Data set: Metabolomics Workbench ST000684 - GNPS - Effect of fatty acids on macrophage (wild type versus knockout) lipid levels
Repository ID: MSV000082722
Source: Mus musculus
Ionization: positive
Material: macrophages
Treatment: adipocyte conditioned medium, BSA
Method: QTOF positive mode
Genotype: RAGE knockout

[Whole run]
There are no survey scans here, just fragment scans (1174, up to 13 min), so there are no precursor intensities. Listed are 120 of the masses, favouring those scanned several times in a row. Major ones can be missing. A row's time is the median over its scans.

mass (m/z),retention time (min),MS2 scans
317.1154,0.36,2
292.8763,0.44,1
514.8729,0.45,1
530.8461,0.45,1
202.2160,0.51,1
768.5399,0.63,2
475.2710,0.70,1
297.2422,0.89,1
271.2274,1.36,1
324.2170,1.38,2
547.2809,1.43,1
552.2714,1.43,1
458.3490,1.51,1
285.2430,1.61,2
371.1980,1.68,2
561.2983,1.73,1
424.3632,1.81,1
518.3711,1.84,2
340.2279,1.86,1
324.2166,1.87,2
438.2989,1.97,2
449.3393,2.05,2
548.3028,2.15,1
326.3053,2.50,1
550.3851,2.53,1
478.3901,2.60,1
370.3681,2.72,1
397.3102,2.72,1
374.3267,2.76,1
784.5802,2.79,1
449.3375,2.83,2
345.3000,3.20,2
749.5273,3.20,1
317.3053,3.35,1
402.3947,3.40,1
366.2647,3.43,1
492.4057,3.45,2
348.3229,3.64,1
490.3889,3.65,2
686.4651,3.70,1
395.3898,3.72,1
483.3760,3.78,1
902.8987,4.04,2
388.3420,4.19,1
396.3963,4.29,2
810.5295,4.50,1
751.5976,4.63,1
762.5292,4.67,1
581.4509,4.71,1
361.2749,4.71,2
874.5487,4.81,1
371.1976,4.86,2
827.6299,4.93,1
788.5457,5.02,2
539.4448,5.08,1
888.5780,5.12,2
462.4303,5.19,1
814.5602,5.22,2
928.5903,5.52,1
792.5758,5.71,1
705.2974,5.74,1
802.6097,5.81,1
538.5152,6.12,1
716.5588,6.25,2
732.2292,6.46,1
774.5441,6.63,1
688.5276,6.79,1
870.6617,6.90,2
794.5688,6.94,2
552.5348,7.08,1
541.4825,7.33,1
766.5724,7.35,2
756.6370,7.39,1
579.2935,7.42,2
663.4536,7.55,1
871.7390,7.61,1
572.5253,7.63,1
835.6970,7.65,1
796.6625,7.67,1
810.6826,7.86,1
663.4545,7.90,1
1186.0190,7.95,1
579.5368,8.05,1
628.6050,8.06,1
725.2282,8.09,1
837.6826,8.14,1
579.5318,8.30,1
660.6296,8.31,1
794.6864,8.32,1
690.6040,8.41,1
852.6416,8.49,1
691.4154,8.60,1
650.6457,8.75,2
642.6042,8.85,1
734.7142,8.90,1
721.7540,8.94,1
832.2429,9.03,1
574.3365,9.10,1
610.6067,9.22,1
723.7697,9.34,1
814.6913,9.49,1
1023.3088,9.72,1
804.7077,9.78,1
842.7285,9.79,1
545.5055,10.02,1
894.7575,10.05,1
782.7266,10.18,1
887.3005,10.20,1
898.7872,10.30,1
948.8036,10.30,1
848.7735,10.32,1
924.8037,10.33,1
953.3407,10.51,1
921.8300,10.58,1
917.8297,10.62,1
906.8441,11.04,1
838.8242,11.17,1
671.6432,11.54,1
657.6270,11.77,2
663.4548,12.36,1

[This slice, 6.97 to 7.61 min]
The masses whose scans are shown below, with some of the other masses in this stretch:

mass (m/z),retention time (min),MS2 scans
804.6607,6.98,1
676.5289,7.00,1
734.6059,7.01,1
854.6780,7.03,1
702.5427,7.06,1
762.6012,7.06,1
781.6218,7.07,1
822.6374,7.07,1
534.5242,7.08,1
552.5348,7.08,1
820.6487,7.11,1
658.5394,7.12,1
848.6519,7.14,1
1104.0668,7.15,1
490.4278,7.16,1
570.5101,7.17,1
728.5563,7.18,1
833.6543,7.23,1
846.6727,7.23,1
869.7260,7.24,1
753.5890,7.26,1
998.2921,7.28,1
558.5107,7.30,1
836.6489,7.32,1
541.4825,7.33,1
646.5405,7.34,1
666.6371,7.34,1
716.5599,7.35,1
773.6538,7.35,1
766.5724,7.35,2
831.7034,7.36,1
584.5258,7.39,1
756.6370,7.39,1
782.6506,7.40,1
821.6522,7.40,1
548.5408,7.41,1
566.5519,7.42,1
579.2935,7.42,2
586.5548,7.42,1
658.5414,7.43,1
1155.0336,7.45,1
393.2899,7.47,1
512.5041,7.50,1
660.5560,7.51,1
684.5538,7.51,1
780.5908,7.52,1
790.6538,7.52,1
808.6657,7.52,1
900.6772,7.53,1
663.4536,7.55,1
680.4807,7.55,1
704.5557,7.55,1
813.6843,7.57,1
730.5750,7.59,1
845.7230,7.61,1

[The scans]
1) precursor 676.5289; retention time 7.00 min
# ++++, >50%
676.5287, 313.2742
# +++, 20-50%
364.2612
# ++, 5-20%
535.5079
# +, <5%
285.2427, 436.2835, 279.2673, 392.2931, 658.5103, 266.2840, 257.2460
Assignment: Level 3: C37H74NO7P | [M+H]+ | PE O-32:1 or isomer. Sum composition; the individual chains are not resolved. Class: ether phosphatidylethanolamine.
Assigned peaks: 676.5287: C37H75NO7P+ precursor | 392.2931: C20H43NO4P+ | 364.2612: C18H39NO4P+ | 313.2742: C19H37O3+ | 285.2427: C17H33O3+ | 266.2840: C18H36N+

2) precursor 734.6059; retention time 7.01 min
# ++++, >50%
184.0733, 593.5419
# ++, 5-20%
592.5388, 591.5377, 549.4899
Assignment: Level 3: PC O-33:0 | C41H84NO7P | [M+H]+. Sum composition; the individual chains are not resolved.
Assigned peaks: 184.0733: C5H15NO4P+

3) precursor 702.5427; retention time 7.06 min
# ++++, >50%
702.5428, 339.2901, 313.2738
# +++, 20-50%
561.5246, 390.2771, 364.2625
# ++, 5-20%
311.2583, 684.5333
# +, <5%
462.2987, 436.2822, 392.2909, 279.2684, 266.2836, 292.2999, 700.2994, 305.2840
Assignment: Ion C39H77NO7P+, likely [M+H]+ of C39H76NO7P; structure open. Likely class: Glycerophospholipids.
Assigned peaks: 702.5428: C39H77NO7P+ precursor | 684.5333: C39H75NO6P+ | 561.5246: C37H69O3+ | 462.2987: C23H45NO6P+ | 436.2822: C21H43NO6P+ | 392.2909: C20H43NO4P+ | 390.2771: C20H41NO4P+ | 339.2901: C21H39O3+ | 313.2738: C19H37O3+ | 311.2583: C19H35O3+ | 279.2684: C19H35O+

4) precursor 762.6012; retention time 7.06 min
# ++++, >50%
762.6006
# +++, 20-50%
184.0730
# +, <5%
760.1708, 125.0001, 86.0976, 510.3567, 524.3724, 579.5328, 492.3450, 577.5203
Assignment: Level 3: PC 34:0 | C42H84NO8P | [M+H]+.
Assigned peaks: 762.6006: C42H85NO8P+ precursor | 184.0730: C5H15NO4P+ | 125.0001: C2H6O4P+

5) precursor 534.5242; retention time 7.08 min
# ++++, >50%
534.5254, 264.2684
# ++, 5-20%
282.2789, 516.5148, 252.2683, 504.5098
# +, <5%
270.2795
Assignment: Composition C35H68NO2+; not identified further. Likely class: Sphingolipids.
Assigned peaks: 534.5254: C35H68NO2+ precursor | 516.5148: C35H66NO+ | 282.2789: C18H36NO+ | 264.2684: C18H34N+ | 252.2683: C17H34N+

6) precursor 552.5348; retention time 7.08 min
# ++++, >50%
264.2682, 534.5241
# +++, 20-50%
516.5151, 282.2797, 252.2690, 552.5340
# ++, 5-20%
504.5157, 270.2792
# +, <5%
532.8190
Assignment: Cer 18:1;O2/17:0, C35H69NO3, [M+H]+; ceramide by its class-specific fragments.
Assigned peaks: 552.5340: C35H70NO3+ precursor | 534.5241: C35H68NO2+ | 516.5151: C35H66NO+ | 504.5157: C34H66NO+ | 282.2797: C18H36NO+ | 270.2792: C17H36NO+ | 264.2682: C18H34N+ | 252.2690: C17H34N+

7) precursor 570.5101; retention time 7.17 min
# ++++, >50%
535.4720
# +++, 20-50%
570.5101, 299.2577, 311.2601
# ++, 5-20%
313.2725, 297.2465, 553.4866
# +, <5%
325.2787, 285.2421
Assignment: Composition C34H68NO5+; not identified further. Likely class: Glycerolipids.
Assigned peaks: 570.5101: C34H68NO5+ precursor | 535.4720: C34H63O4+ | 313.2725: C19H37O3+ | 311.2601: C22H33N+• | 299.2577: C18H35O3+

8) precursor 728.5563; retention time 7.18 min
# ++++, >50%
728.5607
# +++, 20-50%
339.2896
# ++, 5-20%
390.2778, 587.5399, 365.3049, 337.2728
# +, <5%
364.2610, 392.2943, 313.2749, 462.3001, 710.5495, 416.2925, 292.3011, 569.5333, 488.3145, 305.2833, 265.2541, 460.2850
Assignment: Ion C41H79NO7P+, likely [M+H]+ of C41H78NO7P; structure open. Likely class: Glycerophospholipids.
Assigned peaks: 728.5607: C41H79NO7P+ precursor | 710.5495: C41H77NO6P+ | 587.5399: C39H71O3+ | 462.3001: C23H45NO6P+ | 416.2925: C22H43NO4P+ | 365.3049: C23H41O3+ | 364.2610: C18H39NO4P+ | 339.2896: C21H39O3+ | 337.2728: C21H37O3+ | 313.2749: C19H37O3+

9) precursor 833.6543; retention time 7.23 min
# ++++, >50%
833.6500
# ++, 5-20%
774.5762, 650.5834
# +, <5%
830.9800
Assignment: [M+Na]+ of SM 42:3;O2, C47H91N2O6P.
Assigned peaks: 833.6500: C47H91N2NaO6P+ precursor | 774.5762: C44H82NNaO6P+

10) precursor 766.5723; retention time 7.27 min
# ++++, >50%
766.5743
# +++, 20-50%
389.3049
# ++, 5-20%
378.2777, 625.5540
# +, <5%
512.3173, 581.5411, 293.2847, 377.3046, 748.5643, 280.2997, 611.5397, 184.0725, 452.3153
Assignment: Composition C44H81NO7P+; not identified further. Likely class: Glycerophospholipids.
Assigned peaks: 766.5743: C44H81NO7P+ precursor | 625.5540: C42H73O3+ | 389.3049: C25H41O3+

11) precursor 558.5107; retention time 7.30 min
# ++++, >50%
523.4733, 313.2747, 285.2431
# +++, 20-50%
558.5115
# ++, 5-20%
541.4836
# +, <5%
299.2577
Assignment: Lipid: DG 14:0_16:0 (C33H64O5, [M+NH4]+).
Assigned peaks: 558.5115: C33H68NO5+ precursor | 541.4836: C33H65O5+ | 523.4733: C33H63O4+ | 313.2747: C19H37O3+ | 285.2431: C17H33O3+

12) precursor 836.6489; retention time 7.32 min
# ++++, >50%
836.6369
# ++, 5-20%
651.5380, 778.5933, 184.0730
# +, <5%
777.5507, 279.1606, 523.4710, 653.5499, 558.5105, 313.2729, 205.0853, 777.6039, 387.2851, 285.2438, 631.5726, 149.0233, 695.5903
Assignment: Ion formula probably C47H92NNaO7P+. Another ion of the same compound would help confirm this.

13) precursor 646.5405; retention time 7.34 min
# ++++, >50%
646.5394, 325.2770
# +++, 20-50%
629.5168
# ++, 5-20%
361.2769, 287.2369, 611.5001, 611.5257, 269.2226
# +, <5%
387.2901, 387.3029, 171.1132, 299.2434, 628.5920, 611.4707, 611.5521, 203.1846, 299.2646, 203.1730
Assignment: Composition C40H72NO5+; not identified further. Likely class: Glycerolipids. This scan alone may not settle the call.
Assigned peaks: 646.5394: C40H72NO5+ precursor | 629.5168: C40H69O5+ | 611.5257: C40H69NO3+• | 611.5001: C40H67O4+ | 387.2901: C25H39O3+ | 325.2770: C23H35N+• | 287.2369: C20H31O+

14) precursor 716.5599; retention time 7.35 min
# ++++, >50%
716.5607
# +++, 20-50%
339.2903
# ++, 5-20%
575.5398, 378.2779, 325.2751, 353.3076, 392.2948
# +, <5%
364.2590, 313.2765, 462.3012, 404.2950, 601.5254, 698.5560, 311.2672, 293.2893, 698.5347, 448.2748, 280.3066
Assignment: Ion C40H79NO7P+, likely [M+H]+ of C40H78NO7P; structure open. Likely class: Glycerophospholipids.
Assigned peaks: 716.5607: C40H79NO7P+ precursor | 575.5398: C38H71O3+ | 392.2948: C27H38NO+ | 364.2590: C18H39NO4P+ | 353.3076: C25H39N+• | 339.2903: C21H39O3+ | 325.2751: C20H37O3+

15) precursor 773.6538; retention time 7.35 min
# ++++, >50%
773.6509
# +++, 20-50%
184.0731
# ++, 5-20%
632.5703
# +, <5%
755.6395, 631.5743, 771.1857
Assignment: Fragments are those of a sphingomyelin. Mass fits SM 39:1;O2, C44H89N2O6P, as [M+H]+.
Assigned peaks: 773.6509: C44H90N2O6P+ precursor | 755.6395: C44H88N2O5P+ | 184.0731: C5H15NO4P+

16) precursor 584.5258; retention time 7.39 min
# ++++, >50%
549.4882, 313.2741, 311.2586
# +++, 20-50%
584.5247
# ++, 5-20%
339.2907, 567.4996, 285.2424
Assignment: [M+NH4]+ of DG 16:0_16:1, C35H66O5 (rule-based lipid annotation).
Assigned peaks: 584.5247: C35H70NO5+ precursor | 567.4996: C35H67O5+ | 549.4882: C35H65O4+ | 339.2907: C21H39O3+ | 313.2741: C19H37O3+ | 311.2586: C19H35O3+ | 285.2424: C17H33O3+

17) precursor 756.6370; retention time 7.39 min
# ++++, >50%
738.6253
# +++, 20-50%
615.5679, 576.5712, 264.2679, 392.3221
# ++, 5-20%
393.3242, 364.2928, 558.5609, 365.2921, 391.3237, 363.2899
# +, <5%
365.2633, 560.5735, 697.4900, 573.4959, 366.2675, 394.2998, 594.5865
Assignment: [M+H]+ of HexCer 38:1;O2, C44H85NO8.
Assigned peaks: 738.6253: C44H84NO7+ | 615.5679: C41H75O3+ | 576.5712: C38H74NO2+ | 560.5735: C38H74NO+ | 558.5609: C38H72NO+ | 393.3242: C24H43NO3+• | 365.2921: C22H39NO3+• | 363.2899: C23H39O3+ | 264.2679: C18H34N+

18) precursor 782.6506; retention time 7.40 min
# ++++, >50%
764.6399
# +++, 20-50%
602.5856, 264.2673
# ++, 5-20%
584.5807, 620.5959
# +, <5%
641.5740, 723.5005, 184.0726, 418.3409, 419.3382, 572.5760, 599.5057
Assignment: Ion C46H88NO8+, likely [M+H]+ of C46H87NO8; structure open. Likely class: Sphingolipids.
Assigned peaks: 764.6399: C46H86NO7+ | 641.5740: C39H77O6+ | 620.5959: C40H78NO3+ | 602.5856: C40H76NO2+ | 264.2673: C18H34N+

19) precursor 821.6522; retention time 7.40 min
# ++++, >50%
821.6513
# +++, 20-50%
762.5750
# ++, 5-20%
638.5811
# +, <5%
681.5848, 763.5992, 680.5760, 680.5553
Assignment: Ion C46H91N2NaO6P+, likely [M+Na]+ of C46H91N2O6P; structure open. Likely class: Sphingolipids.
Assigned peaks: 821.6513: C46H91N2NaO6P+ precursor | 763.5992: C44H85NaO6P+ | 762.5750: C43H82NNaO6P+

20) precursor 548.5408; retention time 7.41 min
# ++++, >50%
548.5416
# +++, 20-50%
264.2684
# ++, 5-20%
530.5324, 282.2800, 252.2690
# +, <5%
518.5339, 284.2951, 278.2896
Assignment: Composition C36H70NO2+; not identified further. Likely class: Sphingolipids.
Assigned peaks: 548.5416: C36H70NO2+ precursor | 282.2800: C18H36NO+ | 264.2684: C18H34N+ | 252.2690: C17H34N+

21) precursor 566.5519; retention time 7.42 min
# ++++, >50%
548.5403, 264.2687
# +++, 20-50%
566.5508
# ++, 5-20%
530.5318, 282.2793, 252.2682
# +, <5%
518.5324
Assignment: ceramide; Cer 18:1;O2/18:0; C36H71NO3; [M+H]+.
Assigned peaks: 566.5508: C36H72NO3+ precursor | 548.5403: C36H70NO2+ | 530.5318: C36H68NO+ | 282.2793: C18H36NO+ | 264.2687: C18H34N+ | 252.2682: C17H34N+

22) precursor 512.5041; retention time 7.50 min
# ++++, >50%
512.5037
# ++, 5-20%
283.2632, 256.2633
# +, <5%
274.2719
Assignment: Composition C32H66NO3+; not identified further. Likely class: Fatty Acyls.
Assigned peaks: 512.5037: C32H66NO3+ precursor | 283.2632: C18H35O2+ | 256.2633: C16H34NO+
Chance of each structure for C32H65NO3 [M+H]+: 2-[dodecyl(2-hydroxyethyl)amino]ethyl hexadecanoate, CCCCCCCCCCCCCCCC(=O)OCCN(CCO)CCCCCCCCCCCC 11% | other 89%

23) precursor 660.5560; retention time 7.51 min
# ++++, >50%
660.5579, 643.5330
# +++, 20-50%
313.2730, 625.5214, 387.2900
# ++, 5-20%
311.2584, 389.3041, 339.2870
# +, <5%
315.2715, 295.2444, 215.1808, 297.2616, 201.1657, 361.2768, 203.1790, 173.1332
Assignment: Level 3: DG 38:5 | C41H70O5 | [M+NH4]+.
Assigned peaks: 660.5579: C41H74NO5+ precursor | 625.5214: C41H69O4+ | 389.3041: C25H41O3+ | 387.2900: C25H39O3+ | 313.2730: C19H37O3+ | 311.2584: C19H35O3+

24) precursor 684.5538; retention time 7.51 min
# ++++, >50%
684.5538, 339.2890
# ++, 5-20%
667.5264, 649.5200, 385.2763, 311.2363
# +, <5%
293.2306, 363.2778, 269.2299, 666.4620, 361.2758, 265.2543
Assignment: DG 18:1_22:6, C43H70O5, [M+NH4]+; diacylglycerol by its class-specific fragments.
Assigned peaks: 684.5538: C43H74NO5+ precursor | 667.5264: C43H71O5+ | 649.5200: C43H69O4+ | 339.2890: C21H39O3+ | 311.2363: C22H31O+ | 293.2306: C15H33O5+

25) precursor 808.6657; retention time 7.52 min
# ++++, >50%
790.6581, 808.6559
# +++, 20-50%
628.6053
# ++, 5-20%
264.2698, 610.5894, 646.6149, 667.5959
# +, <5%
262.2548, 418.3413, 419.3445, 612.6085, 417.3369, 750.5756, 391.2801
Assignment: No formula scored well. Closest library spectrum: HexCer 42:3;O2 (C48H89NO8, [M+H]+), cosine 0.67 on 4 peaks; too weak to name it.

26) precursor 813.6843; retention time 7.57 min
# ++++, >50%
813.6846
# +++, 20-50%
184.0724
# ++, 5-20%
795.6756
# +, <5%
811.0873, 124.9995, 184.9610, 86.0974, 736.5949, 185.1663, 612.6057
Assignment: [M+H]+ of SM 42:2;O2, C47H93N2O6P (rule-based lipid annotation).
Assigned peaks: 813.6846: C47H94N2O6P+ precursor | 795.6756: C47H92N2O5P+ | 184.0724: C5H15NO4P+ | 124.9995: C2H6O4P+

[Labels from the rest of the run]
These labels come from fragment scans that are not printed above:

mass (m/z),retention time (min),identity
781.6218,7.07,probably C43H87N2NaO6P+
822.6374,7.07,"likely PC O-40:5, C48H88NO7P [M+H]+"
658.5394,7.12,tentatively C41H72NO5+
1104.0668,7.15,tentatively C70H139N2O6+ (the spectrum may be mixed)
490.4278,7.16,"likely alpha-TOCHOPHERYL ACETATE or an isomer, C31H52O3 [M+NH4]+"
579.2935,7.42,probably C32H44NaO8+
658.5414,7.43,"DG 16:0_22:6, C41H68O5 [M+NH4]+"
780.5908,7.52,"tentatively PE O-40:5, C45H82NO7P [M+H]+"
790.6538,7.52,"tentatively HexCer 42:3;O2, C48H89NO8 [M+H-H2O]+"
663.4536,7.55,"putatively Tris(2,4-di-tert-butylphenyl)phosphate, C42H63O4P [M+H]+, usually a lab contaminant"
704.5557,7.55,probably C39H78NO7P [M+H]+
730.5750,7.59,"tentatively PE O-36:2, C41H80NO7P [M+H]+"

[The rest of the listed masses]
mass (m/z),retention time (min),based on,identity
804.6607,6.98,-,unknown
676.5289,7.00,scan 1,"tentatively PE O-32:1 or an isomer, C37H74NO7P [M+H]+"
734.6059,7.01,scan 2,"PC O-33:0, C41H84NO7P [M+H]+"
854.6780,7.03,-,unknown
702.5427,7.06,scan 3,probably C39H76NO7P [M+H]+
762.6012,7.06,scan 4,"PC 34:0, C42H84NO8P [M+H]+"
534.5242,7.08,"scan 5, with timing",probably [M+H-H2O]+ of the molecule that gives 552.5348 (Cer 18:1;O2/17:0)
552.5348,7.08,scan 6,"Cer 18:1;O2/17:0, C35H69NO3 [M+H]+"
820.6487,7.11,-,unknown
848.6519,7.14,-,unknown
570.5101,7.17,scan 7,C34H68NO5+
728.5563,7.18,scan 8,probably C41H78NO7P [M+H]+
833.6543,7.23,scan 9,"SM 42:3;O2, C47H91N2O6P [M+Na]+"
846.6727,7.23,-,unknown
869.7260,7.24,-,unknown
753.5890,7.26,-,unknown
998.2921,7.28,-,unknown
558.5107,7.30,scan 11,"DG 14:0_16:0, C33H64O5 [M+NH4]+"
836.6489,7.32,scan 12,tentatively C47H92NNaO7P+
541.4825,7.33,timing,probably [M+H]+ of the molecule that gives 558.5107 (DG 14:0_16:0)
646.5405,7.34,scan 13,probably C40H72NO5+
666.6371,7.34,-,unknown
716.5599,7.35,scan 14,probably C40H78NO7P [M+H]+
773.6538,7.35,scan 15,"SM 39:1;O2, C44H89N2O6P [M+H]+"
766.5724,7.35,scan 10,C44H81NO7P+
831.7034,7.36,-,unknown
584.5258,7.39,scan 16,"DG 16:0_16:1, C35H66O5 [M+NH4]+"
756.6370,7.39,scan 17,"HexCer 38:1;O2, C44H85NO8 [M+H]+"
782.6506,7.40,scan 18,probably C46H87NO8 [M+H]+
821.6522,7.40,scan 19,probably C46H91N2O6P [M+Na]+
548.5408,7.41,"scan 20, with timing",probably [M+H-H2O]+ of the molecule that gives 566.5519 (Cer 18:1;O2/18:0)
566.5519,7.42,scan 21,"Cer 18:1;O2/18:0, C36H71NO3 [M+H]+"
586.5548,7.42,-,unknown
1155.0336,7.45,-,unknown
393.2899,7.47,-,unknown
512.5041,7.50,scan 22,C32H66NO3+
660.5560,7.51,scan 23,"DG 38:5, C41H70O5 [M+NH4]+"
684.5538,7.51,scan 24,"DG 18:1_22:6, C43H70O5 [M+NH4]+"
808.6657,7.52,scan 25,unknown
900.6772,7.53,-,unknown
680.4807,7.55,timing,"probably [M+NH4]+ of the molecule that gives 663.4536 (putatively Tris(2,4-di-tert-butylphenyl)phosphate), usually a lab contaminant"
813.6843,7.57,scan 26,"SM 42:2;O2, C47H93N2O6P [M+H]+"
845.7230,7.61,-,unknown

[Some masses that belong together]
- At 7.08 min, 2 masses probably come from one molecule, Cer 18:1;O2/17:0 (C35H69NO3): 552.5348 [M+H]+ and 534.5242 [M+H-H2O]+.
- At 7.30 min, 2 masses probably come from one molecule, DG 14:0_16:0 (C33H64O5): 558.5107 [M+NH4]+ and 541.4825 [M+H]+.
- At 7.42 min, 2 masses probably come from one molecule, Cer 18:1;O2/18:0 (C36H71NO3): 566.5519 [M+H]+ and 548.5408 [M+H-H2O]+.
- At 7.55 min, 2 masses probably come from one molecule, putatively Tris(2,4-di-tert-butylphenyl)phosphate (C42H63O4P), usually a lab contaminant: 663.4536 [M+H]+ and 680.4807 [M+NH4]+.